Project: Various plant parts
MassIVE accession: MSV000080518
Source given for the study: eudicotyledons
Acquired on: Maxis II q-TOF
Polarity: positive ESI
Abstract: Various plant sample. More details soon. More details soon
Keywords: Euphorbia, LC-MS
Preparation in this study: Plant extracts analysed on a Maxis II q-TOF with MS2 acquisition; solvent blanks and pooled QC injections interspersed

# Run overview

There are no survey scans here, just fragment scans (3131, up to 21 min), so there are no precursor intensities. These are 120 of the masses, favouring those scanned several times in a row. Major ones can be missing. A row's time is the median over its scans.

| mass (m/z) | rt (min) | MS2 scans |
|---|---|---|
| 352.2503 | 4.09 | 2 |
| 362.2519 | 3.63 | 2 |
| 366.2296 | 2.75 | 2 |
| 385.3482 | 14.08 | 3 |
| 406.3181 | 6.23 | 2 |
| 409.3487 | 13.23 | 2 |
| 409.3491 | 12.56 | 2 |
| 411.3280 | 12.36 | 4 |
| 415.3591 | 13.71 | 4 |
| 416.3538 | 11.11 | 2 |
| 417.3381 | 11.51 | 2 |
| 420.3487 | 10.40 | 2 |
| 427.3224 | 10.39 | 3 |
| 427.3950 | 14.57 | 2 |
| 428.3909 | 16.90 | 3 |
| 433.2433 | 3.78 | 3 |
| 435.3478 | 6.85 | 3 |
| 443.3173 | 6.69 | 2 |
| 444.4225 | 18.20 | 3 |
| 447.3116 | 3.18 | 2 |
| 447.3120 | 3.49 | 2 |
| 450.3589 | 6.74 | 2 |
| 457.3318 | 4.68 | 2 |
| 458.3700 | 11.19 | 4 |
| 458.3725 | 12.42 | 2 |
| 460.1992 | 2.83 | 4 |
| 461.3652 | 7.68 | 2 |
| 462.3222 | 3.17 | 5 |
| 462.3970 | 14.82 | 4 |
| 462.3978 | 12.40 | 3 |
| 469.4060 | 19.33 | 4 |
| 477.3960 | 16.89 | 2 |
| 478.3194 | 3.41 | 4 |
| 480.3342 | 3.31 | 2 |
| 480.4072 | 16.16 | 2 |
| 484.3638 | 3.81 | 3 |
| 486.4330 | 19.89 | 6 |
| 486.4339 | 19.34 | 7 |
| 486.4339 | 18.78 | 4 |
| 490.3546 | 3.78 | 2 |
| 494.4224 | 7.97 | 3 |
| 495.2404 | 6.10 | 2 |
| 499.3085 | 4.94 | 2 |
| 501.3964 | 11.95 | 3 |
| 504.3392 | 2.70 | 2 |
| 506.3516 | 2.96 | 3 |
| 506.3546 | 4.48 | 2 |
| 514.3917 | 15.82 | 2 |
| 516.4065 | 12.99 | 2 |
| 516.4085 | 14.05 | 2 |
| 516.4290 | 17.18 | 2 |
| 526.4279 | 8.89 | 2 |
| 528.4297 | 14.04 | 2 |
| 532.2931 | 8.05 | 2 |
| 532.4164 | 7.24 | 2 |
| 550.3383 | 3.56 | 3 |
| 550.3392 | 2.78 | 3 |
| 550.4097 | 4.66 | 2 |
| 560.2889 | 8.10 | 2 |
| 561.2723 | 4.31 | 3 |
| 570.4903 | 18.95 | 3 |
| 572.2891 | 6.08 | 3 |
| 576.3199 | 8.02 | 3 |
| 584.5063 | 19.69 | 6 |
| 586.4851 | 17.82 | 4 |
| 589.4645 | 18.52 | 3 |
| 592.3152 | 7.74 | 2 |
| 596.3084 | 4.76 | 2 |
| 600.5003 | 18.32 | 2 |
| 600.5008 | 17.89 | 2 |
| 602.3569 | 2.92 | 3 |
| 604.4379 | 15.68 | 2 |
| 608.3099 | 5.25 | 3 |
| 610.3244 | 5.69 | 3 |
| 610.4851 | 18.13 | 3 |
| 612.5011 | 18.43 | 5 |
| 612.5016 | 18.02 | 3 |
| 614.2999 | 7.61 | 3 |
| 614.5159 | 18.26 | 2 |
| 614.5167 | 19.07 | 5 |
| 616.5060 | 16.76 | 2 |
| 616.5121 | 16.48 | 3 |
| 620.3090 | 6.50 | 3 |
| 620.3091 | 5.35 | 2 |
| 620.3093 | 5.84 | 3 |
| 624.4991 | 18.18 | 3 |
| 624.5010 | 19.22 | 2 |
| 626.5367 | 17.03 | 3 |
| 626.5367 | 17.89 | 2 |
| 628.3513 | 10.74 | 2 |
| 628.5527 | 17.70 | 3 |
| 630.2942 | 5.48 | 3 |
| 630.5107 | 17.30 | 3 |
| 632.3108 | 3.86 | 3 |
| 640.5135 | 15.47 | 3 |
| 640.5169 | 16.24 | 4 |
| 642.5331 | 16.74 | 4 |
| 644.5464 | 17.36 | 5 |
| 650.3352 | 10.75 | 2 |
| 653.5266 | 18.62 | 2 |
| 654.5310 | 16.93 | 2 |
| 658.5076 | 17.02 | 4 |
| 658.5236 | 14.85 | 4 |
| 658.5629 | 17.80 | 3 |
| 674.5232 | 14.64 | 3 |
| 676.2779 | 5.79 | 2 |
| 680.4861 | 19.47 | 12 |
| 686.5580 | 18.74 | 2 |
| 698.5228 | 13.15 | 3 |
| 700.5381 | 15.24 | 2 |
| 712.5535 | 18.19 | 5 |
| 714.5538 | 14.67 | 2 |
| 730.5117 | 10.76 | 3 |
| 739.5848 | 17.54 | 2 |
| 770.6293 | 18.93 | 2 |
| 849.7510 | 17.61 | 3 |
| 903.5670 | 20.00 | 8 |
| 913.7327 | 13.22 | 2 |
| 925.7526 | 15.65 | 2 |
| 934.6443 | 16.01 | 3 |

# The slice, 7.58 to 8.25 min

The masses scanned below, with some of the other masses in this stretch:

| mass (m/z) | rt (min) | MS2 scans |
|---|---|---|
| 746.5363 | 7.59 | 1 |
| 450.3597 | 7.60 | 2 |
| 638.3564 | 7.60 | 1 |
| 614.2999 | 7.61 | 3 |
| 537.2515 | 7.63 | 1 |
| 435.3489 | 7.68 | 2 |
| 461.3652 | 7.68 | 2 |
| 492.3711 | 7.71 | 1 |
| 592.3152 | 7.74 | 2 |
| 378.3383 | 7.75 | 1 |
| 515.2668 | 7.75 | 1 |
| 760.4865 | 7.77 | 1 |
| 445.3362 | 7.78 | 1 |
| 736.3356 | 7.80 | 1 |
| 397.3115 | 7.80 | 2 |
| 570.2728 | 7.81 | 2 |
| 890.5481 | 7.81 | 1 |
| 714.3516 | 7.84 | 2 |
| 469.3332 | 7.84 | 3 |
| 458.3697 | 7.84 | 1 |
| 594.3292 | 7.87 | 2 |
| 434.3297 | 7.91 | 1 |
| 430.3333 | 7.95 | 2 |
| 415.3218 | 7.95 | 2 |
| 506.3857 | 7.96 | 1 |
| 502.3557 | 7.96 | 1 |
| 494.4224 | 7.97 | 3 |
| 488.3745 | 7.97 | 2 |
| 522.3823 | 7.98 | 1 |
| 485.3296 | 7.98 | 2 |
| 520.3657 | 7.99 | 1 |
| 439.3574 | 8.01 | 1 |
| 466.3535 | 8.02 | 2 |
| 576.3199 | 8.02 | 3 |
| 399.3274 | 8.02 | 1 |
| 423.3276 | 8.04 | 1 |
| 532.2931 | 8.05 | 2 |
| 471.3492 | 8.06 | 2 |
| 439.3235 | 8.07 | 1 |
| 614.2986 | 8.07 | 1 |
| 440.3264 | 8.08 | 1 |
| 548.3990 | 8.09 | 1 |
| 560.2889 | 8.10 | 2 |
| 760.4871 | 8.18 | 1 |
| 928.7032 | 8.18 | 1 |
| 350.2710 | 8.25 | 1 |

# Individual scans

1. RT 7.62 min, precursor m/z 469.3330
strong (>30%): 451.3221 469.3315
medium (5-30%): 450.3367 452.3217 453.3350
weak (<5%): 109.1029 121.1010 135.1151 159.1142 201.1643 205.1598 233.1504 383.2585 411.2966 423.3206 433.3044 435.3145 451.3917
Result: Composition C30H45O4+; not identified further. This scan alone may not settle the call.

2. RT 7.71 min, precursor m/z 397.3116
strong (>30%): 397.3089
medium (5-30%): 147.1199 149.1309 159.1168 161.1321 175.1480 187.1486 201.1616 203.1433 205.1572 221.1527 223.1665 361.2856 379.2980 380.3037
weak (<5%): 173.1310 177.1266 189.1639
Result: Composition C27H41O2+; not identified further.
Assigned peaks:
m/z 159.1168 C12H15+
m/z 177.1266 C12H17O+
m/z 187.1486 C14H19+
m/z 203.1433 C14H19O+
m/z 221.1527 C14H21O2+
m/z 379.2980 C27H39O+ (loss of H2O)
m/z 397.3089 precursor

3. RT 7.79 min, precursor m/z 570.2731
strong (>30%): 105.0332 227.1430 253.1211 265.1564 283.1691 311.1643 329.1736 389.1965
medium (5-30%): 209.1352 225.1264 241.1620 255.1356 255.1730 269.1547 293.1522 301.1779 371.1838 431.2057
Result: Likely formula C31H36O9 ([M+NH4]+, ion C31H40NO9+).
Assigned peaks:
m/z 105.0332 C7H5O+
m/z 225.1264 C16H17O+
m/z 227.1430 C16H19O+
m/z 253.1211 C17H17O2+
m/z 255.1730 C18H23O+
m/z 269.1547 C18H21O2+
m/z 283.1691 C19H23O2+
m/z 293.1522 C20H21O2+
m/z 311.1643 C20H23O3+
m/z 329.1736 C20H25O4+
m/z 371.1838 C22H27O5+
m/z 389.1965 C22H29O6+
m/z 431.2057 C24H31O7+

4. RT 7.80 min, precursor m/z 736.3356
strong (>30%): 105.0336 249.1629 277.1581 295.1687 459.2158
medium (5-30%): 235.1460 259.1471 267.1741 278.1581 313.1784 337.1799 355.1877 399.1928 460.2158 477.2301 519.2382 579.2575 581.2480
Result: Composition C38H51NNaO12+; not identified further. This ion alone may not settle the call.
Assigned peaks:
m/z 105.0336 C7H5O+
m/z 267.1741 C19H23O+
m/z 277.1581 C20H21O+
m/z 295.1687 C20H23O2+
m/z 337.1799 C22H25O3+
m/z 355.1877 C20H28NaO4+
m/z 399.1928 C25H28NaO3+
m/z 581.2480 C28H39NO12+•

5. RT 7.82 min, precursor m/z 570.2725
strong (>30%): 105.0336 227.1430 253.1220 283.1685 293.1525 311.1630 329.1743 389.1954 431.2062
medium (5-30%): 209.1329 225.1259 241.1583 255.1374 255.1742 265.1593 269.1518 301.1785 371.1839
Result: Likely formula C31H36O9 ([M+NH4]+, ion C31H40NO9+).
Assigned peaks:
m/z 105.0336 C7H5O+
m/z 209.1329 C16H17+
m/z 227.1430 C16H19O+
m/z 241.1583 C17H21O+
m/z 253.1220 C17H17O2+
m/z 255.1374 C17H19O2+
m/z 255.1742 C18H23O+
m/z 265.1593 C19H21O+
m/z 283.1685 C19H23O2+
m/z 293.1525 C20H21O2+
m/z 301.1785 C19H25O3+
m/z 311.1630 C20H23O3+
m/z 329.1743 C20H25O4+
m/z 371.1839 C22H27O5+
m/z 389.1954 C22H29O6+
m/z 431.2062 C24H31O7+

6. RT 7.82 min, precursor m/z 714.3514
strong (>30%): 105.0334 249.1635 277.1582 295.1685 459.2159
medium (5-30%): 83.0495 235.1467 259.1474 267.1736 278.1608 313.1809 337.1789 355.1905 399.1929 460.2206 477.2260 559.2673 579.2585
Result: Likely formula C38H48O12 ([M+NH4]+, ion C38H52NO12+).
Assigned peaks:
m/z 83.0495 C5H7O+
m/z 105.0334 C7H5O+
m/z 235.1467 C18H19+
m/z 249.1635 C19H21+
m/z 259.1474 C20H19+
m/z 267.1736 C19H23O+
m/z 277.1582 C20H21O+
m/z 295.1685 C20H23O2+
m/z 313.1809 C20H25O3+
m/z 337.1789 C22H25O3+
m/z 355.1905 C22H27O4+
m/z 459.2159 C29H31O5+
m/z 477.2260 C29H33O6+
m/z 579.2585 C33H39O9+

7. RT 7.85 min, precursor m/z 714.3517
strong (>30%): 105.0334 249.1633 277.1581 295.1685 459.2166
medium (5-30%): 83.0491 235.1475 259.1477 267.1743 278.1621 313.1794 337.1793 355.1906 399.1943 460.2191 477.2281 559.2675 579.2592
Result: Likely formula C38H48O12 ([M+NH4]+, ion C38H52NO12+).
Assigned peaks:
m/z 83.0491 C5H7O+
m/z 105.0334 C7H5O+
m/z 235.1475 C18H19+
m/z 249.1633 C19H21+
m/z 259.1477 C20H19+
m/z 267.1743 C19H23O+
m/z 277.1581 C20H21O+
m/z 295.1685 C20H23O2+
m/z 313.1794 C20H25O3+
m/z 337.1793 C22H25O3+
m/z 355.1906 C22H27O4+
m/z 399.1943 C27H27O3+
m/z 459.2166 C29H31O5+
m/z 477.2281 C29H33O6+
m/z 579.2592 C33H39O9+

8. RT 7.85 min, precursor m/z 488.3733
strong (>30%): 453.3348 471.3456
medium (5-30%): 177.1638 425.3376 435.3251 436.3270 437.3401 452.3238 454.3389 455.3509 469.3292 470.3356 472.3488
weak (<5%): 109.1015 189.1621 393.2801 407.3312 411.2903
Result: Likely formula C30H46O4 ([M+NH4]+, ion C30H50NO4+).
Assigned peaks:
m/z 109.1015 C8H13+
m/z 177.1638 C13H21+
m/z 393.2801 C27H37O2+
m/z 407.3312 C29H43O+
m/z 411.2903 C27H39O3+
m/z 435.3251 C30H43O2+ (loss of 2 H2O + NH3)
m/z 453.3348 C30H45O3+ (loss of H2O + NH3)
m/z 471.3456 C30H47O4+ (loss of NH3)

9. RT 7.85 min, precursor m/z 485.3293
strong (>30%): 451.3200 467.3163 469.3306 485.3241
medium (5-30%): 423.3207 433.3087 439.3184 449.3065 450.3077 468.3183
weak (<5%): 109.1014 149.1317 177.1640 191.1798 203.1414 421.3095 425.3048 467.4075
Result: Composition C30H45O5+; not identified further.

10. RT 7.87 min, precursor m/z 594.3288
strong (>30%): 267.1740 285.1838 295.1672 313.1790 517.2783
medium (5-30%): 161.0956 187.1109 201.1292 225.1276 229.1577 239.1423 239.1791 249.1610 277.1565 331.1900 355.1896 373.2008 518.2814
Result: Tentatively CCC(C)C(=O)OC1C(C)C(=O)C23CC(C)C(OC(C)=O)C2(C=C(C)C(OC(C)=O)C(OC(C)=O)C2C1C2(C)C)O3 or a related isomer (C31H44O10, [M+NH4]+). Likely class: Prenol lipids.
Assigned peaks:
m/z 161.0956 C11H13O+
m/z 187.1109 C13H15O+
m/z 225.1276 C16H17O+
m/z 229.1577 C16H21O+
m/z 239.1423 C17H19O+
m/z 239.1791 C18H23+
m/z 267.1740 C19H23O+
m/z 285.1838 C19H25O2+
m/z 313.1790 C20H25O3+
m/z 331.1900 C20H27O4+
m/z 355.1896 C22H27O4+
m/z 373.2008 C22H29O5+
m/z 517.2783 C29H41O8+ (loss of C2H7NO2)

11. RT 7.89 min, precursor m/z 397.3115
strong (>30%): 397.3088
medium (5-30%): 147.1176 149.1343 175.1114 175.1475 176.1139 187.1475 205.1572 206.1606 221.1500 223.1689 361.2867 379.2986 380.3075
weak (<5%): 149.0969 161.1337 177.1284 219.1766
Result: Composition C27H41O2+; not identified further.
Assigned peaks:
m/z 147.1176 C11H15+
m/z 149.0969 C10H13O+
m/z 175.1114 C12H15O+
m/z 177.1284 C12H17O+
m/z 187.1475 C14H19+
m/z 223.1689 C14H23O2+
m/z 361.2867 C27H37+ (loss of 2 H2O)
m/z 379.2986 C27H39O+ (loss of H2O)
m/z 380.3075 C27H40O+•
m/z 397.3088 precursor

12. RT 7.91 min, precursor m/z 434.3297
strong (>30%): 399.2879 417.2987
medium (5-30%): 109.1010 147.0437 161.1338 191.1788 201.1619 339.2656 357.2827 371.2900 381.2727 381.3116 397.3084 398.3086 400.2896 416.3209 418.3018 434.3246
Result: Best ion formula, uncertain: C26H44NO4+.
Assigned peaks:
m/z 109.1010 C8H13+
m/z 147.0437 C9H7O2+
m/z 399.2879 C26H39O3+ (loss of H2O + NH3)
m/z 417.2987 C26H41O4+ (loss of NH3)
m/z 434.3246 precursor

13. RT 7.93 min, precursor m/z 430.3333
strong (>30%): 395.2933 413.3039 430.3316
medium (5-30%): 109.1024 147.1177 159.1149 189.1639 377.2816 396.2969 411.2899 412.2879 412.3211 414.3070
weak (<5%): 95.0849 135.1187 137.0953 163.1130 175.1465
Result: Likely formula C27H40O3 ([M+NH4]+, ion C27H44NO3+).
Assigned peaks:
m/z 95.0849 C7H11+
m/z 137.0953 C9H13O+
m/z 147.1177 C11H15+
m/z 377.2816 C27H37O+ (loss of 2 H2O + NH3)
m/z 395.2933 C27H39O2+ (loss of H2O + NH3)
m/z 412.3211 C27H42NO2+ (loss of H2O)
m/z 413.3039 C27H41O3+ (loss of NH3)
m/z 430.3316 precursor

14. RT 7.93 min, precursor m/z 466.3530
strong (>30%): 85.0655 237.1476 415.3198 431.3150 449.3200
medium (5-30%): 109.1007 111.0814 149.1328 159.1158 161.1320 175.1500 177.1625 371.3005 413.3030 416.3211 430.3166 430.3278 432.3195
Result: Likely formula C27H44O5 ([M+NH4]+, ion C27H48NO5+).

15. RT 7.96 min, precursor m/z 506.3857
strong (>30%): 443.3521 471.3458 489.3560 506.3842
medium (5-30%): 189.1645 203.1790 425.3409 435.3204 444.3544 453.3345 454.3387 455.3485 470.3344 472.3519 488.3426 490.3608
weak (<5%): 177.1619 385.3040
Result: Likely formula C30H48O5 ([M+NH4]+, ion C30H52NO5+).
Assigned peaks:
m/z 425.3409 C29H45O2+
m/z 443.3521 C29H47O3+ (loss of CH5NO2)
m/z 453.3345 C30H45O3+ (loss of 2 H2O + NH3)
m/z 471.3458 C30H47O4+ (loss of H2O + NH3)
m/z 489.3560 C30H49O5+ (loss of NH3)
m/z 506.3842 precursor

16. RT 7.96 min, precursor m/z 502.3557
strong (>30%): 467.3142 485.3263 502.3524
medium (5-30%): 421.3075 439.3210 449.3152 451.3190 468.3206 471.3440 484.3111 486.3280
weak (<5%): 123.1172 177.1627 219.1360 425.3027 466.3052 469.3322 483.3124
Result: Likely formula C30H44O5 ([M+NH4]+, ion C30H48NO5+).
Assigned peaks:
m/z 177.1627 C13H21+
m/z 421.3075 C29H41O2+
m/z 439.3210 C29H43O3+ (loss of CH5NO2)
m/z 449.3152 C26H43NO5+•
m/z 467.3142 C30H43O4+ (loss of H2O + NH3)
m/z 468.3206 C30H44O4+•
m/z 485.3263 C30H45O5+ (loss of NH3)
m/z 502.3524 precursor

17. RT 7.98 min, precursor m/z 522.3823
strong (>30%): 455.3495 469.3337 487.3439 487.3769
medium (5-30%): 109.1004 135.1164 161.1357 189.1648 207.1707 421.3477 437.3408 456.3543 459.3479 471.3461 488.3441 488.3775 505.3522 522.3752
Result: Likely formula C30H48O6 ([M+NH4]+, ion C30H52NO6+).

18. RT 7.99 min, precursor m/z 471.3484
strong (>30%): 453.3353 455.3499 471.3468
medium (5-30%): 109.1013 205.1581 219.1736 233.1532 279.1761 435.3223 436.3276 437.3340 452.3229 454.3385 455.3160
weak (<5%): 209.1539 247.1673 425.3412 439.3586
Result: Likely formula C30H46O4 ([M+H]+, ion C30H47O4+).
Assigned peaks:
m/z 109.1013 C8H13+
m/z 205.1581 C14H21O+
m/z 209.1539 C13H21O2+
m/z 219.1736 C15H23O+
m/z 233.1532 C15H21O2+
m/z 425.3412 C29H45O2+ (loss of CH2O2)
m/z 453.3353 C30H45O3+ (loss of H2O)
m/z 455.3160 C29H43O4+ (loss of CH4)
m/z 471.3468 precursor

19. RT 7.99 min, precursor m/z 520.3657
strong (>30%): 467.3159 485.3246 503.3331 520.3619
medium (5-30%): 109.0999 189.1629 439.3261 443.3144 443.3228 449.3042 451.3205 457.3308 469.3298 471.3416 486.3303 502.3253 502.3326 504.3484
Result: Likely formula C30H46O6 ([M+NH4]+, ion C30H50NO6+).
Ranked candidates for C30H46O6 [M+NH4]+:
8% ilexgeninA, CC1CCC2(C(=O)O)CCC3(C)C(=CCC4C5(C)CCC(O)C(C)(C(=O)O)C5CCC43C)C2C1(C)O
5% Medicagenic acid, CC1(C)CCC2(C(=O)O)CCC3(C)C(=CCC4C5(C)CC(O)C(O)C(C)(C(=O)O)C5CCC43C)C2C1
3% 1-Hydroxy-2-oxopomolic acid, CC1CCC2(C(=O)O)CCC3(C)C(=CCC4C5(C)C(O)C(=O)C(O)C(C)(C)C5CCC43C)C2C1(C)O
84% other
Assigned peaks:
m/z 443.3144 C28H43O4+ (loss of C2H7NO2)
m/z 449.3042 C30H41O3+
m/z 457.3308 C29H45O4+ (loss of CH5NO2)
m/z 467.3159 C30H43O4+ (loss of 2 H2O + NH3)
m/z 485.3246 C30H45O5+ (loss of H2O + NH3)
m/z 520.3619 precursor

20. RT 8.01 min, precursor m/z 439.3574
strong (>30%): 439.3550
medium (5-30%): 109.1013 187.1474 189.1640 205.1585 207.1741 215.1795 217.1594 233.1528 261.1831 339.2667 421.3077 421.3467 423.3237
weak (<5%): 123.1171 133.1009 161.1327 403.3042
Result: Best ion formula, uncertain: C30H47O2+. May be an in-source fragment.
Assigned peaks:
m/z 109.1013 C8H13+
m/z 187.1474 C14H19+
m/z 205.1585 C14H21O+
m/z 207.1741 C14H23O+
m/z 215.1795 C16H23+
m/z 217.1594 C15H21O+
m/z 233.1528 C15H21O2+
m/z 339.2667 C24H35O+
m/z 421.3467 C30H45O+ (loss of H2O)
m/z 423.3237 C29H43O2+ (loss of CH4)
m/z 439.3550 precursor

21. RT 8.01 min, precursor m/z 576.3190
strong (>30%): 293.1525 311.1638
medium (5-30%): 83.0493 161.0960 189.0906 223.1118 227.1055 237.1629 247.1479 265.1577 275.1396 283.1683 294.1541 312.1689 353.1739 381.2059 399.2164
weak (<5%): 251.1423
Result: Likely formula C31H42O9 ([M+NH4]+, ion C31H46NO9+). Likely class: Prenol lipids.
Assigned peaks:
m/z 83.0493 C5H7O+
m/z 161.0960 C11H13O+
m/z 189.0906 C12H13O2+
m/z 223.1118 C16H15O+
m/z 227.1055 C15H15O2+
m/z 237.1629 C18H21+
m/z 247.1479 C19H19+
m/z 251.1423 C18H19O+
m/z 265.1577 C19H21O+
m/z 283.1683 C19H23O2+
m/z 293.1525 C20H21O2+
m/z 311.1638 C20H23O3+
m/z 353.1739 C22H25O4+
m/z 381.2059 C24H29O4+
m/z 399.2164 C24H31O5+

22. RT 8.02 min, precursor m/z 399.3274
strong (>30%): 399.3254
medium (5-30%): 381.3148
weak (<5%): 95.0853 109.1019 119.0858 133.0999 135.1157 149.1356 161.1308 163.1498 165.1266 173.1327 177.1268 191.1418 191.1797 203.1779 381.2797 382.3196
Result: Composition C27H43O2+; not identified further.
Ranked candidates:
6% Secalciferol, C=C1CCC(O)CC1=CC=C1CCCC2(C)C1CCC2C(C)CCC(O)C(C)(C)O as [M+H-H2O]+
5% CC(CCC=O)C1CCC2(C)C3=CCC4C(C)(C)C(=O)CCC4(C)C3CCC12C as [M+H]+
4% Tacalcitol, C=C1C(=CC=C2CCCC3(C)C2CCC3C(C)CCC(O)C(C)C)CC(O)CC1O as [M+H-H2O]+
3% CC(C)=CCCC(C)C1CCC2C3CC=C4CC(O)CCC4(C)C3C(=O)CC12C as [M+H]+
82% other
Assigned peaks:
m/z 95.0853 C7H11+
m/z 109.1019 C8H13+
m/z 119.0858 C9H11+
m/z 165.1266 C11H17O+
m/z 173.1327 C13H17+
m/z 177.1268 C12H17O+
m/z 381.3148 C27H41O+ (loss of H2O)
m/z 399.3254 precursor

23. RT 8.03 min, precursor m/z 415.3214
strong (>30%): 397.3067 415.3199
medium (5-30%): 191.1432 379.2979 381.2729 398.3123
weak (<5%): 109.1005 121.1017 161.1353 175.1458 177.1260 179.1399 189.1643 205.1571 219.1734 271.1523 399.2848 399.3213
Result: Composition C27H43O3+; not identified further. This scan alone may not settle the call.

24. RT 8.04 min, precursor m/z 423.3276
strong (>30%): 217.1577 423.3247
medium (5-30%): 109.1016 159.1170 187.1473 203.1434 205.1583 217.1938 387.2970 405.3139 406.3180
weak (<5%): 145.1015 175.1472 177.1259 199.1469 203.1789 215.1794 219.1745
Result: Composition C29H43O2+; not identified further.
Assigned peaks:
m/z 109.1016 C8H13+
m/z 145.1015 C11H13+
m/z 159.1170 C12H15+
m/z 187.1473 C14H19+
m/z 203.1434 C14H19O+
m/z 205.1583 C14H21O+
m/z 215.1794 C16H23+
m/z 217.1577 C15H21O+
m/z 217.1938 C16H25+
m/z 219.1745 C15H23O+
m/z 405.3139 C29H41O+ (loss of H2O)
m/z 423.3247 precursor

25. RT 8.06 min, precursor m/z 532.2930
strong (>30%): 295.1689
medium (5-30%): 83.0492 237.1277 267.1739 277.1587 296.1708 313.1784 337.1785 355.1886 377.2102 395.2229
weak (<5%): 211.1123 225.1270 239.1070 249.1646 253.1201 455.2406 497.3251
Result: Likely formula C29H38O8 ([M+NH4]+, ion C29H42NO8+). Likely class: Prenol lipids.
Assigned peaks:
m/z 83.0492 C5H7O+
m/z 211.1123 C15H15O+
m/z 225.1270 C16H17O+
m/z 237.1277 C17H17O+
m/z 239.1070 C16H15O2+
m/z 249.1646 C19H21+
m/z 267.1739 C19H23O+
m/z 277.1587 C20H21O+
m/z 295.1689 C20H23O2+
m/z 313.1784 C20H25O3+
m/z 337.1785 C22H25O3+
m/z 355.1886 C22H27O4+
m/z 395.2229 C25H31O4+

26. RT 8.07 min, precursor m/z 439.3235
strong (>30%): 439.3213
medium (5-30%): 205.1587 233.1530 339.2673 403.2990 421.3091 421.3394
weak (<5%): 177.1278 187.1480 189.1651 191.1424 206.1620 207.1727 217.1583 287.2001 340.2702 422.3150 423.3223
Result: Best ion formula, uncertain: C29H43O3+.
Assigned peaks:
m/z 177.1278 C12H17O+
m/z 187.1480 C14H19+
m/z 191.1424 C13H19O+
m/z 205.1587 C14H21O+
m/z 217.1583 C15H21O+
m/z 233.1530 C15H21O2+
m/z 287.2001 C19H27O2+
m/z 339.2673 C24H35O+
m/z 403.2990 C29H39O+ (loss of 2 H2O)
m/z 421.3091 C29H41O2+ (loss of H2O)
m/z 439.3213 precursor

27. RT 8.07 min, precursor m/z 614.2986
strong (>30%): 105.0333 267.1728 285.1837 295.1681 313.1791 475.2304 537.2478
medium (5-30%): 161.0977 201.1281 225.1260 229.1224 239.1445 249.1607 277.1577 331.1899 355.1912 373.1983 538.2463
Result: Likely formula C33H40O10 ([M+NH4]+, ion C33H44NO10+). Likely class: Prenol lipids.
Assigned peaks:
m/z 105.0333 C7H5O+
m/z 201.1281 C14H17O+
m/z 225.1260 C16H17O+
m/z 229.1224 C15H17O2+
m/z 239.1445 C17H19O+
m/z 267.1728 C19H23O+
m/z 277.1577 C20H21O+
m/z 285.1837 C19H25O2+
m/z 295.1681 C20H23O2+
m/z 313.1791 C20H25O3+
m/z 331.1899 C20H27O4+
m/z 355.1912 C22H27O4+
m/z 475.2304 C26H35O8+
m/z 537.2478 C31H37O8+ (loss of C2H7NO2)
m/z 538.2463 C30H36NO8+ (loss of C3H8O2)

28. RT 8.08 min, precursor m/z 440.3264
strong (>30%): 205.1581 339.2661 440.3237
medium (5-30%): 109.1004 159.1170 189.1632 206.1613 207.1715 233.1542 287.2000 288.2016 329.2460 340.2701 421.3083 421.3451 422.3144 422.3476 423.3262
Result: Best ion formula, uncertain: C29H43O3+. What was isolated is the M+1 isotope of that ion.

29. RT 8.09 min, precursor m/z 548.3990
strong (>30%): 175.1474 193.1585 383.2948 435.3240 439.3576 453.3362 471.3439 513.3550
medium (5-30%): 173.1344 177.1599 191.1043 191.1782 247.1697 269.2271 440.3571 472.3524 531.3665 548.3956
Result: Best ion formula, uncertain: C32H54NO6+.
Assigned peaks:
m/z 193.1585 C13H21O+
m/z 247.1697 C16H23O2+
m/z 269.2271 C20H29+
m/z 383.2948 C26H39O2+
m/z 435.3240 C30H43O2+
m/z 439.3576 C30H47O2+
m/z 453.3362 C30H45O3+
m/z 472.3524 C30H48O4+•
m/z 513.3550 C32H49O5+ (loss of H2O + NH3)
m/z 531.3665 C32H51O6+ (loss of NH3)
m/z 548.3956 precursor

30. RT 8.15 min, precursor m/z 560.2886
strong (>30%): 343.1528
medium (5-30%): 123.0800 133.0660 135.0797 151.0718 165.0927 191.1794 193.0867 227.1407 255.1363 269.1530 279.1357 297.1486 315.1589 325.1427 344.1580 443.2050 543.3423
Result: Likely formula C30H38O9 ([M+NH4]+, ion C30H42NO9+).
Assigned peaks:
m/z 123.0800 C8H11O+
m/z 135.0797 C9H11O+
m/z 193.0867 C11H13O3+
m/z 269.1530 C18H21O2+
m/z 297.1486 C19H21O3+
m/z 315.1589 C19H23O4+
m/z 325.1427 C20H21O4+
m/z 343.1528 C20H23O5+
m/z 443.2050 C25H31O7+

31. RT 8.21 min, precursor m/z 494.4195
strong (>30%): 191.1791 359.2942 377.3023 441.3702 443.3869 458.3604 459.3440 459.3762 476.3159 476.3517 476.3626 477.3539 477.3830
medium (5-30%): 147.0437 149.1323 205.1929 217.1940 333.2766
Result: No annotation.

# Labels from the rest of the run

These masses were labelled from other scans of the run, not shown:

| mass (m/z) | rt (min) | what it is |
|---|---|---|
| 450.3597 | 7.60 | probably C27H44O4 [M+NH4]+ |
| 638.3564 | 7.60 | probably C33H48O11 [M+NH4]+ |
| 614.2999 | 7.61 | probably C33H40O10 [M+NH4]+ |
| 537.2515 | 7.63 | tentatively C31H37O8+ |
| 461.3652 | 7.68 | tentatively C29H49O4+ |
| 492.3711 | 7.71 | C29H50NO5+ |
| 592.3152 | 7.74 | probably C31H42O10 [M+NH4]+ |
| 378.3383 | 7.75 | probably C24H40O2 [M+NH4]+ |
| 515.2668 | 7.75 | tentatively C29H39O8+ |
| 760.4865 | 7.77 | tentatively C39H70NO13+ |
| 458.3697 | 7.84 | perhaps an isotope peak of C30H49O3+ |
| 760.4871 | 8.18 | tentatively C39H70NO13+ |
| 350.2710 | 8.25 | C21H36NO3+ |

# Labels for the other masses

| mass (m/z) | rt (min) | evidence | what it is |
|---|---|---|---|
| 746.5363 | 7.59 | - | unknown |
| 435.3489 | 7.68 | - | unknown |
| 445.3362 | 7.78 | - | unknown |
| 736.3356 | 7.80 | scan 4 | probably C38H51NNaO12+ |
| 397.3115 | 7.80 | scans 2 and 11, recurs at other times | C27H41O2+ (perhaps background, or a peak's tail) |
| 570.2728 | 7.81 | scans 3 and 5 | probably C31H36O9 [M+NH4]+ |
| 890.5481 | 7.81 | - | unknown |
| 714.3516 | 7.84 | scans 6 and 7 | probably C38H48O12 [M+NH4]+ |
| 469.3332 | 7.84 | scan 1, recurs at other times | probably C30H45O4+ (perhaps background, or a peak's tail) |
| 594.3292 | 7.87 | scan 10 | tentatively CCC(C)C(=O)OC1C(C)C(=O)C23CC(C)C(OC(C)=O)C2(C=C(C)C(OC(C)=O)C(OC(C)=O)C2C1C2(C)C)O3 or an isomer, C31H44O10 [M+NH4]+ |
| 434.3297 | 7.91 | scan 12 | tentatively C26H44NO4+ |
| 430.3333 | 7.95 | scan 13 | probably C27H40O3 [M+NH4]+ |
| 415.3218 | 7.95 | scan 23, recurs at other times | probably C27H43O3+ (perhaps background, or a peak's tail) |
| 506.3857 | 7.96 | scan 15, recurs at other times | probably C30H48O5 [M+NH4]+ (perhaps background, or a peak's tail) |
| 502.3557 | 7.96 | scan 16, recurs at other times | probably C30H44O5 [M+NH4]+ (perhaps background, or a peak's tail) |
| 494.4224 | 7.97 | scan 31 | unknown |
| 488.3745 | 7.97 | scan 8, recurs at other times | probably C30H46O4 [M+NH4]+ (perhaps background, or a peak's tail) |
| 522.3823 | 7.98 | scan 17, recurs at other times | probably C30H48O6 [M+NH4]+ (perhaps background, or a peak's tail) |
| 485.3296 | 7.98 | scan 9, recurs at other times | probably C30H45O5+ (perhaps background, or a peak's tail) |
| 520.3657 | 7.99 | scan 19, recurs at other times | probably C30H46O6 [M+NH4]+ (perhaps background, or a peak's tail) |
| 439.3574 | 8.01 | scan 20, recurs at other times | tentatively C30H47O2+ (perhaps background, or a peak's tail) |
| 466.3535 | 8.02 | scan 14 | probably C27H44O5 [M+NH4]+ |
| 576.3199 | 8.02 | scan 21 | probably C31H42O9 [M+NH4]+ |
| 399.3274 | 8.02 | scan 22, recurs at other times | C27H43O2+ (perhaps background, or a peak's tail) |
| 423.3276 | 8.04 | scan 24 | C29H43O2+ |
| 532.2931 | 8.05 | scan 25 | probably C29H38O8 [M+NH4]+ |
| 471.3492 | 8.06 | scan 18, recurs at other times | probably C30H46O4 [M+H]+ (perhaps background, or a peak's tail) |
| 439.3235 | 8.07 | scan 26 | tentatively C29H43O3+ |
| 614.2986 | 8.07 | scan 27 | probably C33H40O10 [M+NH4]+ |
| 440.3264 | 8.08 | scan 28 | perhaps an isotope peak of C29H43O3+ |
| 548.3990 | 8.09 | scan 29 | tentatively C32H54NO6+ |
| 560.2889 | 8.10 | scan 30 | probably C30H38O9 [M+NH4]+ |
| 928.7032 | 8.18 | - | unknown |